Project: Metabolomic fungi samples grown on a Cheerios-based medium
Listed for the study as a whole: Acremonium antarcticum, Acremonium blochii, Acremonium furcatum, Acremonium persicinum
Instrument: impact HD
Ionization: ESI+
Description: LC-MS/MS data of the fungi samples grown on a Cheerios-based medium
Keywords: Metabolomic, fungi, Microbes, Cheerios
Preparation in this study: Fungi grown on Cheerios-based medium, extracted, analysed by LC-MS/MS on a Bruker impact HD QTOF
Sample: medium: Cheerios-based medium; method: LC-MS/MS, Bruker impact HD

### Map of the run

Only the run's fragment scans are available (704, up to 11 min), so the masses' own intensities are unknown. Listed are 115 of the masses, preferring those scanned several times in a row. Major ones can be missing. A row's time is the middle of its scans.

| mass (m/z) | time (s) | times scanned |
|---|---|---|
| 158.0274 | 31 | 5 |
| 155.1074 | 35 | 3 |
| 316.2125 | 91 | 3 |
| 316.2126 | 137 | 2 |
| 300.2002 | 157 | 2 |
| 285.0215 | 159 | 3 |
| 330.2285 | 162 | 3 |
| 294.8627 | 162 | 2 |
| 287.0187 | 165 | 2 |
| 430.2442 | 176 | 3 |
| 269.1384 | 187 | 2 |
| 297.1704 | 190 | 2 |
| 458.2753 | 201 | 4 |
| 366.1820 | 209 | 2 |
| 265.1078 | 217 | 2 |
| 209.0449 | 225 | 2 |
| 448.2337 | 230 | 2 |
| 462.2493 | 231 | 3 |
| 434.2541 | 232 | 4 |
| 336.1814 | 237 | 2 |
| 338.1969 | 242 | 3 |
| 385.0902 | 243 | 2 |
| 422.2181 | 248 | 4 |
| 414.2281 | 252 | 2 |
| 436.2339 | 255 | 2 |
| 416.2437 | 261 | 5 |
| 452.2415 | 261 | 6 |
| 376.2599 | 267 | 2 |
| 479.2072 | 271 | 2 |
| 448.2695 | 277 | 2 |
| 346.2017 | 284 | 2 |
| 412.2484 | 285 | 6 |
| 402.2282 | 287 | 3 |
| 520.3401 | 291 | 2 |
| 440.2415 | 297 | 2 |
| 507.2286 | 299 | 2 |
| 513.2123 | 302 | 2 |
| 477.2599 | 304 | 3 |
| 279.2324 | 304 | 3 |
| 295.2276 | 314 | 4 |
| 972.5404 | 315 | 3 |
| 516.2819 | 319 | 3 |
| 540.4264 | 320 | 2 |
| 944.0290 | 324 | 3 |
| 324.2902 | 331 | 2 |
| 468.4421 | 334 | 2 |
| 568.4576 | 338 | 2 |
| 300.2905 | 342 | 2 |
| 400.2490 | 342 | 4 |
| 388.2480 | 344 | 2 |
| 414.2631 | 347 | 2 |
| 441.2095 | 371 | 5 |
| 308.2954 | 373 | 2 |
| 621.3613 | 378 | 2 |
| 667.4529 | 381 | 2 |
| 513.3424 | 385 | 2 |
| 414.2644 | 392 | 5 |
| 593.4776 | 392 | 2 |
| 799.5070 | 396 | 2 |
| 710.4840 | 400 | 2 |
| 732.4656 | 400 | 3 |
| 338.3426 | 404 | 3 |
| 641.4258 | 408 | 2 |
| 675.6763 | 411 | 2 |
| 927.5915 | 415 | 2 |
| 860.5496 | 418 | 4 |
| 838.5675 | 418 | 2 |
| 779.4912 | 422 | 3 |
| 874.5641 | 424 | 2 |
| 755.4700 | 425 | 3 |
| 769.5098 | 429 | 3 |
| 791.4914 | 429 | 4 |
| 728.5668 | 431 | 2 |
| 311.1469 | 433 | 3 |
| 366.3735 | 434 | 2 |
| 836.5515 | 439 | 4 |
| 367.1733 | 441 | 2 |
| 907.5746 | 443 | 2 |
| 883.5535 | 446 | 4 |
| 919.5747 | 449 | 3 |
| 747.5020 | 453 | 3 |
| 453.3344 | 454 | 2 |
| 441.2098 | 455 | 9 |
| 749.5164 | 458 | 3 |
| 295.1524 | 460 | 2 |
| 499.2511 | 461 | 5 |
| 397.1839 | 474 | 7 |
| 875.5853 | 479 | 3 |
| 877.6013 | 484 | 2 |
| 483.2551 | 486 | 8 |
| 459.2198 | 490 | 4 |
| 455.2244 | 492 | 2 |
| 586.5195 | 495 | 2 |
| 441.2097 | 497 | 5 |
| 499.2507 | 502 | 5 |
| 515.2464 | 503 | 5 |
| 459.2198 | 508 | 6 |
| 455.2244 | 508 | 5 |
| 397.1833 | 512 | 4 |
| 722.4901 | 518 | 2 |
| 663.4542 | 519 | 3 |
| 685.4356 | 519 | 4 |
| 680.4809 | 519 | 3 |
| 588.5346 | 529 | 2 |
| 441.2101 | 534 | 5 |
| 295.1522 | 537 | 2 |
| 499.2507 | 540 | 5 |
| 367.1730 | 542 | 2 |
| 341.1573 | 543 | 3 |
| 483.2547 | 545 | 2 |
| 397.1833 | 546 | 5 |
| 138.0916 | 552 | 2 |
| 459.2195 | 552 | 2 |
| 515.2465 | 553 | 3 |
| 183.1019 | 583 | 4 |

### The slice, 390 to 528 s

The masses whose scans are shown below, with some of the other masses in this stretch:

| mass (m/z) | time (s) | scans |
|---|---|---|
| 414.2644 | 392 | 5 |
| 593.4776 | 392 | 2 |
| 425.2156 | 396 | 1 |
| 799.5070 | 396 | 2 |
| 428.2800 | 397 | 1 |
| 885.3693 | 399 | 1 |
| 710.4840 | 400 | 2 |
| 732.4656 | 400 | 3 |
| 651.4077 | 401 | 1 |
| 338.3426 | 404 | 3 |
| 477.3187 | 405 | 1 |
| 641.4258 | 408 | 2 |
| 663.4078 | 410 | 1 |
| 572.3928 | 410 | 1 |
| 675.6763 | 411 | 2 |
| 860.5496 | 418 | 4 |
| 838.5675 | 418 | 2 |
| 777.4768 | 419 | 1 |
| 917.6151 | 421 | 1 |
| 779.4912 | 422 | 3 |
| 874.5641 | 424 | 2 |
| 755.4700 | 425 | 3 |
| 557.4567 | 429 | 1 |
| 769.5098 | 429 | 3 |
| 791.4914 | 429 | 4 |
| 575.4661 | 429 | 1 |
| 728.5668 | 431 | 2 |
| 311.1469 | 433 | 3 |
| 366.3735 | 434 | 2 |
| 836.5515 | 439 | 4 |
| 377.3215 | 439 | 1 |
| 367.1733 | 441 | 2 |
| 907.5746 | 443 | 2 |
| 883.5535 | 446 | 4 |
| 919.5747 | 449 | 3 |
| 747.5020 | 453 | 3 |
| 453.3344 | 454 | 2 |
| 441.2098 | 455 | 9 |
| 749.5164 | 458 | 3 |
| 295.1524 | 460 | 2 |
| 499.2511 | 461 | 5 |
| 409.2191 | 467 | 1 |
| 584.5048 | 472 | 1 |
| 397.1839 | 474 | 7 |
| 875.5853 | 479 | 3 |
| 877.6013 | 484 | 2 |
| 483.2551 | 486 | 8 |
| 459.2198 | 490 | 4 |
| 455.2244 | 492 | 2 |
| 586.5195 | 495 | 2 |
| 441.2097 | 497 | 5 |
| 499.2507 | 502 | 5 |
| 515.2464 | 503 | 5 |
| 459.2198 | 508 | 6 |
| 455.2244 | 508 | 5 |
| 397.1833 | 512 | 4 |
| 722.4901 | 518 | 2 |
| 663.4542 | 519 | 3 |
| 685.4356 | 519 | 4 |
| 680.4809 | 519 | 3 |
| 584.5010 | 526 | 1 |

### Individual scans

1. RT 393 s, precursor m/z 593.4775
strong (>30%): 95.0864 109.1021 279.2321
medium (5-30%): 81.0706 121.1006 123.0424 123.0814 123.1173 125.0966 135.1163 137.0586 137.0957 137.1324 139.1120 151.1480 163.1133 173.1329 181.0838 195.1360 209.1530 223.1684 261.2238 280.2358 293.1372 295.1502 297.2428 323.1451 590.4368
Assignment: Best ion formula, uncertain: C36H65O6+.
Peaks: 297.2428: C18H33O3+ | 279.2321: C18H31O2+ | 173.1329: C13H17+ | 151.1480: C11H19+ | 139.1120: C9H15O+ | 137.1324: C10H17+ | 137.0957: C9H13O+ | 135.1163: C10H15+ | 125.0966: C8H13O+ | 123.1173: C9H15+ | 121.1006: C9H13+ | 109.1021: C8H13+ | 95.0864: C7H11+ | 81.0706: C6H9+

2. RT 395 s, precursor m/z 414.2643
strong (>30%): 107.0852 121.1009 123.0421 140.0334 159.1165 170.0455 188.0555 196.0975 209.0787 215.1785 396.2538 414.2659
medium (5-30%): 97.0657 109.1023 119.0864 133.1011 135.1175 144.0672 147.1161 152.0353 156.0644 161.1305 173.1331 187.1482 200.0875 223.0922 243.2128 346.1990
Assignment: C25H36NO4+; most likely C25H35NO4 as [M+H]+. No structure assigned.
Peaks: 414.2659: precursor | 396.2538: C25H34NO3+ loss of H2O | 196.0975: C10H14NO3+ | 187.1482: C14H19+ | 173.1331: C13H17+ | 170.0455: C7H8NO4+ | 159.1165: C12H15+ | 152.0353: C7H6NO3+ | 135.1175: C10H15+ | 133.1011: C10H13+ | 121.1009: C9H13+ | 119.0864: C9H11+ | 109.1023: C8H13+ | 107.0852: C8H11+ | 97.0657: C6H9O+

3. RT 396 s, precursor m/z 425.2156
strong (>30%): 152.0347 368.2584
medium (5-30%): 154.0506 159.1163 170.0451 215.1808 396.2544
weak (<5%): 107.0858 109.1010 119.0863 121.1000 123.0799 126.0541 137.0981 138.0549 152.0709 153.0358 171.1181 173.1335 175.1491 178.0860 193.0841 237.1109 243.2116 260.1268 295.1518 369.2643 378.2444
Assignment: The ion is C20H34NaO8+. A better scan would help confirm this. Much of the strong signal is not assigned to this ion.

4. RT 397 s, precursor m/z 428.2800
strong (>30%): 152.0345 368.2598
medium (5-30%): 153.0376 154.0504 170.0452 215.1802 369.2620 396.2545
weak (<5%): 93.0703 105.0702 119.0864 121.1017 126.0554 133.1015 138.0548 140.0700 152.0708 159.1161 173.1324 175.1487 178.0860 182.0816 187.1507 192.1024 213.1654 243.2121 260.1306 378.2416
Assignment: C26H38NO4+; most likely C26H37NO4 as [M+H]+. No structure assigned. A better scan would help confirm this.
Peaks: 396.2545: C25H34NO3+ loss of CH4O | 368.2598: C24H34NO2+ loss of C2H4O2 | 215.1802: C16H23+ | 170.0452: C7H8NO4+ | 154.0504: C7H8NO3+ | 152.0345: C7H6NO3+

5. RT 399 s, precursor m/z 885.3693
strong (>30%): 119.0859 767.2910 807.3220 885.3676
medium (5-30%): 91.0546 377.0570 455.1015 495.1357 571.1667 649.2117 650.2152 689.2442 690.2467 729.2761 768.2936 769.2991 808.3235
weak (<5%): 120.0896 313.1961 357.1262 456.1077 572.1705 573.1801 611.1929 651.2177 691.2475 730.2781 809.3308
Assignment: Tentatively CC(C)(c1ccccc1)c1ccc(OP2(=O)OCC3(CO2)COP(=O)(Oc2ccc(C(C)(C)c4ccccc4)cc2C(C)(C)c2ccccc2)OC3)c(C(C)(C)c2ccccc2)c1 (C53H58O8P2, [M+H]+).
Peaks: 885.3676: precursor | 807.3220: C47H53O8P2+ loss of C6H6 | 768.2936: C51H46O3P2+• | 767.2910: C44H49O8P2+ loss of C9H10 | 729.2761: C41H47O8P2+ loss of C12H12 | 689.2442: C38H43O8P2+ loss of C15H16 | 649.2117: C35H39O8P2+ | 611.1929: C39H33O3P2+ | 377.0570: C14H19O8P2+ | 119.0859: C9H11+ | 91.0546: C7H7+
Candidates for C53H58O8P2 [M+H]+, with the chance of each: CC(C)(c1ccccc1)c1ccc(OP2(=O)OCC3(CO2)COP(=O)(Oc2ccc(C(C)(C)c4ccccc4)cc2C(C)(C)c2ccccc2)OC3)c(C(C)(C)c2ccccc2)c1 55% | not listed 45%

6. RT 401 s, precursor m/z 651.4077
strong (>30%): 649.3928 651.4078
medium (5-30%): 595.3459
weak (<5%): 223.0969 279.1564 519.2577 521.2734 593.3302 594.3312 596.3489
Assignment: Precursor loses C4H8 to 595.3459. Formula candidates: C31H59N2O12+, score 0.24.

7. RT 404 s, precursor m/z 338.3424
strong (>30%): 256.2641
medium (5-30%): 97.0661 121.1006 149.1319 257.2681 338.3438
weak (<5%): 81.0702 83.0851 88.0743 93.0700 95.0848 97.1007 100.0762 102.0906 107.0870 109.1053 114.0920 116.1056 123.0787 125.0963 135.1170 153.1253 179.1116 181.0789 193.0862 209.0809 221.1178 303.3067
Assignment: C22H44NO+; most likely C22H43NO as [M+H]+. No structure assigned. A better scan would help confirm this.
Peaks: 338.3438: precursor | 256.2641: C16H34NO+ loss of C6H10 | 149.1319: C11H17+ | 135.1170: C10H15+ | 121.1006: C9H13+ | 102.0906: C5H12NO+ | 83.0851: C6H11+

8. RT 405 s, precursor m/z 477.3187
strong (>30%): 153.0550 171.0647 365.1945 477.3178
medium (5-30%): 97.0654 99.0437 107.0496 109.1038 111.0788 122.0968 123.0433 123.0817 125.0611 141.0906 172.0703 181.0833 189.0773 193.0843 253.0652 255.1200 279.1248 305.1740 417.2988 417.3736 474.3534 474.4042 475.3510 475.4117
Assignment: C26H46NaO6+; most likely C26H46O6 as [M+Na]+. No structure assigned. A better scan would help confirm this.
Peaks: 477.3178: precursor | 417.2988: C24H42NaO4+ loss of C2H4O2 | 365.1945: C18H30NaO6+ loss of C8H16 | 305.1740: C16H26NaO4+ loss of C10H20O2 | 255.1200: C11H20NaO5+ | 193.0843: C9H14NaO3+ | 181.0833: C8H14NaO3+ | 171.0647: C8H11O4+ | 153.0550: C8H9O3+ | 141.0906: C8H13O2+ | 111.0788: C5H12NaO+ | 107.0496: C7H7O+ | 99.0437: C5H7O2+ | 97.0654: C6H9O+

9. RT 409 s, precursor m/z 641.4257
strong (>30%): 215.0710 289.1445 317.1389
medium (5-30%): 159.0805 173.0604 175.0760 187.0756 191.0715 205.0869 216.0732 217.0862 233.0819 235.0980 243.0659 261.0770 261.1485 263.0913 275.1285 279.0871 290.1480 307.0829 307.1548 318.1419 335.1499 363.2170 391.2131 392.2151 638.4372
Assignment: Best ion formula, uncertain: C35H61O10+. Another ion of the same compound would help confirm this.
Peaks: 363.2170: C21H31O5+ | 335.1499: C18H23O6+ | 317.1389: C18H21O5+ | 307.1548: C17H23O5+ | 307.0829: C15H15O7+ | 289.1445: C17H21O4+ | 279.0871: C14H15O6+ | 275.1285: C16H19O4+ | 263.0913: C14H15O5+ | 261.1485: C16H21O3+ | 261.0770: C14H13O5+ | 243.0659: C14H11O4+ | 235.0980: C13H15O4+ | 233.0819: C13H13O4+ | 217.0862: C13H13O3+ | 215.0710: C13H11O3+ | 205.0869: C12H13O3+ | 191.0715: C11H11O3+ | 187.0756: C12H11O2+ | 175.0760: C11H11O2+ | 173.0604: C11H9O2+ | 159.0805: C11H11O+

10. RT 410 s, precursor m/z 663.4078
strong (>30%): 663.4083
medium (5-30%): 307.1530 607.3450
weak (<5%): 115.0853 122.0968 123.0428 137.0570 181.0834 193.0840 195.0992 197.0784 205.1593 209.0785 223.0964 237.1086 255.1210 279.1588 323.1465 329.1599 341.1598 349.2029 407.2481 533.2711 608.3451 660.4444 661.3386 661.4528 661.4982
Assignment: C35H60NaO10+; most likely C35H60O10 as [M+Na]+. No structure assigned. A better scan would help confirm this.
Peaks: 663.4083: precursor | 607.3450: C31H52NaO10+ loss of C4H8 | 349.2029: C20H29O5+ | 341.1598: C17H25O7+ | 329.1599: C16H25O7+ | 323.1465: C15H24NaO6+ | 307.1530: C15H24NaO5+ | 279.1588: C16H23O4+ | 255.1210: C11H20NaO5+ | 223.0964: C12H15O4+ | 209.0785: C9H14NaO4+ | 205.1593: C14H21O+ | 197.0784: C8H14NaO4+ | 195.0992: C9H16NaO3+ | 193.0840: C9H14NaO3+ | 181.0834: C8H14NaO3+ | 137.0570: C6H10NaO2+

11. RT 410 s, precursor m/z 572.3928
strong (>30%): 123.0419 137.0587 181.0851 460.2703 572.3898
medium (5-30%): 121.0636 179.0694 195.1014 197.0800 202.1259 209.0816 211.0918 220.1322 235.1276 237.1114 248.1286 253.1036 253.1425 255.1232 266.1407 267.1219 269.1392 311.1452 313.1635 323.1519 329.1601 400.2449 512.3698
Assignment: Unassigned.

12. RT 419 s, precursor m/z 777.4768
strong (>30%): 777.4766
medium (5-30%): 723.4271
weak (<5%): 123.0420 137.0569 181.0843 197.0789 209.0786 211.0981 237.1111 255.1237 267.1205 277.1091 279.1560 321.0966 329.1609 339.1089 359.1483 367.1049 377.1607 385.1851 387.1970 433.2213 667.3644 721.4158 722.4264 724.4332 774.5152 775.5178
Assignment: Precursor loses C4H8 to 721.4158.

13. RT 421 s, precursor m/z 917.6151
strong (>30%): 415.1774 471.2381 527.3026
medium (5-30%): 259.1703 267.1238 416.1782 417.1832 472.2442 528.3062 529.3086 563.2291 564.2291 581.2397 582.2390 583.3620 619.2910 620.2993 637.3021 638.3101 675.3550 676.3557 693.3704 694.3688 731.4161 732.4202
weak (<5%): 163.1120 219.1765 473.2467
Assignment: [M+H]+ of C56H84O10, probably CC(C)(C)c1cc(CCC(=O)OCC(CO)(COC(=O)CCc2cc(C(C)(C)C)c(O)c(C(C)(C)C)c2)COC(=O)CCc2cc(C(C)(C)C)c(O)c(C(C)(C)C)c2)cc(C(C)(C)C)c1O.
Peaks: 731.4161: C44H59O9+ loss of C12H26O | 675.3550: C40H51O9+ | 637.3021: C36H45O10+ | 619.2910: C36H43O9+ | 581.2397: C32H37O10+ | 563.2291: C32H35O9+ | 527.3026: C31H43O7+ | 471.2381: C27H35O7+ | 415.1774: C23H27O7+ | 267.1238: C14H19O5+ | 259.1703: C17H23O2+ | 163.1120: C11H15O+
Candidates for C56H84O10 [M+H]+, with the chance of each: CC(C)(C)c1cc(CCC(=O)OCC(CO)(COC(=O)CCc2cc(C(C)(C)C)c(O)c(C(C)(C)C)c2)COC(=O)CCc2cc(C(C)(C)C)c(O)c(C(C)(C)C)c2)cc(C(C)(C)C)c1O 71% | not listed 29%

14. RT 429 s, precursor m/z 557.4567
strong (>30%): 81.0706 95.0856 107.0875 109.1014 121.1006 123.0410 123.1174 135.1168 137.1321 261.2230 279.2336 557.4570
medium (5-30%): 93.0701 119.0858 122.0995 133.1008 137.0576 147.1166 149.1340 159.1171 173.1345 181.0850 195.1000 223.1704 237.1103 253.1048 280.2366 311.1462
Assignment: Best ion formula, uncertain: C36H61O4+.
Peaks: 557.4570: precursor | 223.1704: C14H23O2+ | 159.1171: C12H15+ | 147.1166: C11H15+ | 137.1321: C10H17+ | 135.1168: C10H15+ | 133.1008: C10H13+ | 123.1174: C9H15+ | 121.1006: C9H13+ | 119.0858: C9H11+ | 109.1014: C8H13+ | 95.0856: C7H11+ | 93.0701: C7H9+ | 81.0706: C6H9+

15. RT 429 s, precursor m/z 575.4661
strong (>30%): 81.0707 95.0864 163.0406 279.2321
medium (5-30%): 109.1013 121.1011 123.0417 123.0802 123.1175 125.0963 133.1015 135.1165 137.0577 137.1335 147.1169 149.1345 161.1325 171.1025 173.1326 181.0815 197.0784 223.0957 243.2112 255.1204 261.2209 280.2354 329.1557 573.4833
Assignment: Best ion formula, uncertain: C36H63O5+. This spectrum alone may not be enough to confirm it.
Peaks: 279.2321: C18H31O2+ | 261.2209: C18H29O+ | 243.2112: C18H27+ | 173.1326: C13H17+ | 171.1025: C9H15O3+ | 161.1325: C12H17+ | 147.1169: C11H15+ | 137.1335: C10H17+ | 135.1165: C10H15+ | 133.1015: C10H13+ | 125.0963: C8H13O+ | 123.1175: C9H15+ | 121.1011: C9H13+ | 109.1013: C8H13+ | 95.0864: C7H11+ | 81.0707: C6H9+

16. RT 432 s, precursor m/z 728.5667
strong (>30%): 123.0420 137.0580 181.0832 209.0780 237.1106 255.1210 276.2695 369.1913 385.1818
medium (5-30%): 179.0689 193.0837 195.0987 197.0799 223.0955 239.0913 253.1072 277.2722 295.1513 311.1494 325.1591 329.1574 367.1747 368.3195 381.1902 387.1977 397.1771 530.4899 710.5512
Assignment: The ion is C41H78NO9+. A better scan would help confirm this.

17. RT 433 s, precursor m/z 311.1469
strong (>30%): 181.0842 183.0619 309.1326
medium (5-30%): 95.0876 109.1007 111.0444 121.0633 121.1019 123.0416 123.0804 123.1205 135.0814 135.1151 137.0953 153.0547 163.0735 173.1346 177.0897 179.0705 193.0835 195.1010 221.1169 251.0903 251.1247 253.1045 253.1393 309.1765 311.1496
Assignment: Best ion formula, uncertain: C14H24NaO6+.
Peaks: 311.1496: precursor | 253.1045: C11H18NaO5+ loss of C3H6O | 251.0903: C11H16NaO5+ loss of C3H8O | 221.1169: C13H17O3+ | 193.0835: C9H14NaO3+ loss of C5H10O3 | 181.0842: C8H14NaO3+ loss of C6H10O3 | 177.0897: C9H14NaO2+ loss of C5H10O4 | 163.0735: C8H12NaO2+ loss of C6H12O4 | 153.0547: C8H9O3+ | 135.0814: C9H11O+ | 121.1019: C9H13+ loss of C5H11NaO6 | 121.0633: C6H10NaO+ loss of C8H14O5 | 111.0444: C6H7O2+ | 109.1007: C8H13+

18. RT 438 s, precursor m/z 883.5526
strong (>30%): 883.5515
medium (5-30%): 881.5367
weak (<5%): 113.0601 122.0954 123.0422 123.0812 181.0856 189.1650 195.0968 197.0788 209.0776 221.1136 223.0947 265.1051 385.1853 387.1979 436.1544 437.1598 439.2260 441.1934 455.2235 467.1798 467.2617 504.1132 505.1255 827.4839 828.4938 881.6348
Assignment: Low-mass fragments fit 113.0601 C6H9O2+.

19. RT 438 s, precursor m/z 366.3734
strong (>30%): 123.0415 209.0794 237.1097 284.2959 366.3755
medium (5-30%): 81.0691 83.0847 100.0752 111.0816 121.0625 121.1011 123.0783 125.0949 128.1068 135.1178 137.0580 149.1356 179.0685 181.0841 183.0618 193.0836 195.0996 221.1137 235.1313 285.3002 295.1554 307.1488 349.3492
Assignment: The ion is C24H48NO+. A better scan would help confirm this.

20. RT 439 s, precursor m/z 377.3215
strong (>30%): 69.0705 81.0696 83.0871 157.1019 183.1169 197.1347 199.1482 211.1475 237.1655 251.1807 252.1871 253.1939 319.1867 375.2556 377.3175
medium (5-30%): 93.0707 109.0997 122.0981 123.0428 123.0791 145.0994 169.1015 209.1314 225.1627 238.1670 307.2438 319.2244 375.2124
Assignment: Low-mass fragments fit 169.1015 C13H13+, 157.1019 C12H13+, 81.0696 C6H9+, 69.0705 C5H9+.

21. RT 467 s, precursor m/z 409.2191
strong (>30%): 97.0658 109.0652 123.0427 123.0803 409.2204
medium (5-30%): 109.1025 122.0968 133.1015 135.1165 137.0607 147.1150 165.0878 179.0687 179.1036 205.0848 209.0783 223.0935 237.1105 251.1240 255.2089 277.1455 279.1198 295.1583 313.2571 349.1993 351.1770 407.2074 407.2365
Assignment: Precursor loses C2H4O2 to 349.1993. Low-mass fragments fit 133.1015 C10H13+, 122.0968 C8H12N+, 109.0652 C7H9O+.

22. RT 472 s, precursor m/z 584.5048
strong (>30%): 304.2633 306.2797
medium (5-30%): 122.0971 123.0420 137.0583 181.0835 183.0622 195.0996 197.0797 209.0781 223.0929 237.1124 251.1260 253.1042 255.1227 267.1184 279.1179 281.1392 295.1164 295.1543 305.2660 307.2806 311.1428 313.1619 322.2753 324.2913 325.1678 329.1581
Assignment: Best ion formula, uncertain: C38H66NO3+. A better scan would help confirm this.

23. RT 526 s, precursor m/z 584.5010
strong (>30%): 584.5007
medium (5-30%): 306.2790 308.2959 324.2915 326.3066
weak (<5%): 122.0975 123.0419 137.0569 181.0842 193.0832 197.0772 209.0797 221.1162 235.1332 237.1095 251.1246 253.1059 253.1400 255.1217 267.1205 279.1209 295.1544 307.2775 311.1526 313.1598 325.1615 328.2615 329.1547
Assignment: Best ion formula, uncertain: C36H67NNaO3+. Another ion of the same compound would help confirm this.
Peaks: 584.5007: precursor | 328.2615: C20H35NNaO+ | 326.3066: C20H40NO2+ | 324.2915: C20H38NO2+ | 308.2959: C20H38NO+ | 306.2790: C20H36NO+ | 235.1332: C14H19O3+ | 221.1162: C11H18NaO3+ | 193.0832: C9H14NaO3+ | 181.0842: C8H14NaO3+ | 137.0569: C6H10NaO2+ | 122.0975: C8H12N+

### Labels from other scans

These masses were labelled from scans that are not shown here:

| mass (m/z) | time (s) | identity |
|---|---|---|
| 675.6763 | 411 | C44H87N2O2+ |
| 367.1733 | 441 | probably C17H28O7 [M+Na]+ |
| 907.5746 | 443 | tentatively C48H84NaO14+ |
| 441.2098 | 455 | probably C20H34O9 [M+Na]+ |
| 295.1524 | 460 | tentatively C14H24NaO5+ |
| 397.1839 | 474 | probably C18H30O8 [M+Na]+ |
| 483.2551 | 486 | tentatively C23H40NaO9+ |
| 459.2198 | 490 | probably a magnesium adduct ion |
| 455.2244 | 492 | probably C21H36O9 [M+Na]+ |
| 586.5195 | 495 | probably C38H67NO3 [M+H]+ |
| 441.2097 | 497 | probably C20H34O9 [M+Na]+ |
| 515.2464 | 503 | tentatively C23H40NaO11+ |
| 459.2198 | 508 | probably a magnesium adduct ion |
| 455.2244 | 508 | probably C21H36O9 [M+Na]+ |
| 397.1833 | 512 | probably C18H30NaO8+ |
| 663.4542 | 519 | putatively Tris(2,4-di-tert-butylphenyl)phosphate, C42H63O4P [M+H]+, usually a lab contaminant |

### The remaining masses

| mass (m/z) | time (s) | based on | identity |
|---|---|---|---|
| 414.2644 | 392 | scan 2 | probably C25H35NO4 [M+H]+ |
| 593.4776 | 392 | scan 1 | tentatively C36H65O6+ |
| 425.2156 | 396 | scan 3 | probably C20H34NaO8+ (the spectrum may be mixed) |
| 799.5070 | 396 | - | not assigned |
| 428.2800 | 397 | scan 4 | probably C26H37NO4 [M+H]+ |
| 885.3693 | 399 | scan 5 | tentatively CC(C)(c1ccccc1)c1ccc(OP2(=O)OCC3(CO2)COP(=O)(Oc2ccc(C(C)(C)c4ccccc4)cc2C(C)(C)c2ccccc2)OC3)c(C(C)(C)c2ccccc2)c1, C53H58O8P2 [M+H]+, usually a lab contaminant |
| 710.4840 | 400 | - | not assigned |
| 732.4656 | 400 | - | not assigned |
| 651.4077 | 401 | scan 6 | not assigned |
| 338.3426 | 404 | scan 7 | probably C22H43NO [M+H]+ |
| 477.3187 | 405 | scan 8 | probably C26H46O6 [M+Na]+ |
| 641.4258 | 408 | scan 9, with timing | probably [M+H]+ of the molecule that gives 663.4078 (C35H60O10) |
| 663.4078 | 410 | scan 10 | probably C35H60O10 [M+Na]+ |
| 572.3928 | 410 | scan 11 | not assigned |
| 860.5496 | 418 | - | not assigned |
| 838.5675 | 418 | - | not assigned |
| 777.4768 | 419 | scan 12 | not assigned |
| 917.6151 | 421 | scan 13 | likely CC(C)(C)c1cc(CCC(=O)OCC(CO)(COC(=O)CCc2cc(C(C)(C)C)c(O)c(C(C)(C)C)c2)COC(=O)CCc2cc(C(C)(C)C)c(O)c(C(C)(C)C)c2)cc(C(C)(C)C)c1O, C56H84O10 [M+H]+, usually a lab contaminant |
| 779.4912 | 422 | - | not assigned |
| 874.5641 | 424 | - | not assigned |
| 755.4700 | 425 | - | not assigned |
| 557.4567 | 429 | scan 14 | tentatively C36H61O4+ |
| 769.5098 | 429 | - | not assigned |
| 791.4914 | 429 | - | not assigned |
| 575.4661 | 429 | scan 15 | tentatively C36H63O5+ |
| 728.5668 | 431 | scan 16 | probably C41H78NO9+ |
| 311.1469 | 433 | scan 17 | tentatively C14H24NaO6+ |
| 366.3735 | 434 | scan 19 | probably C24H48NO+ |
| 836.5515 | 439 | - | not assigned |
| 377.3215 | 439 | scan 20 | not assigned |
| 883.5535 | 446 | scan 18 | not assigned |
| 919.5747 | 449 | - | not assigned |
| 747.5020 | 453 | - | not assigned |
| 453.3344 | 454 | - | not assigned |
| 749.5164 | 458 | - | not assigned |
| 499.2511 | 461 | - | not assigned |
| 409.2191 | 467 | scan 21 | not assigned |
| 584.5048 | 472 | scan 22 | tentatively C38H66NO3+ |
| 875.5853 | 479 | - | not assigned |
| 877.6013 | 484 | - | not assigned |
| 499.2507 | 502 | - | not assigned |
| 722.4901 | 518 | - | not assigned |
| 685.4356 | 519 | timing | probably [M+Na]+ of the molecule that gives 663.4542 (putatively Tris(2,4-di-tert-butylphenyl)phosphate), usually a lab contaminant |
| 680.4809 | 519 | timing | probably [M+NH4]+ of the molecule that gives 663.4542 (putatively Tris(2,4-di-tert-butylphenyl)phosphate), usually a lab contaminant |
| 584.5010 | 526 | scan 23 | tentatively C36H67NNaO3+ |

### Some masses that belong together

- At 410 s, 2 masses probably come from one molecule, C35H60O10: 663.4078 [M+Na]+ and 641.4258 [M+H]+.
- At 519 s, 3 masses probably come from one molecule, putatively Tris(2,4-di-tert-butylphenyl)phosphate (C42H63O4P), usually a lab contaminant: 663.4542 [M+H]+, 685.4356 [M+Na]+ and 680.4809 [M+NH4]+.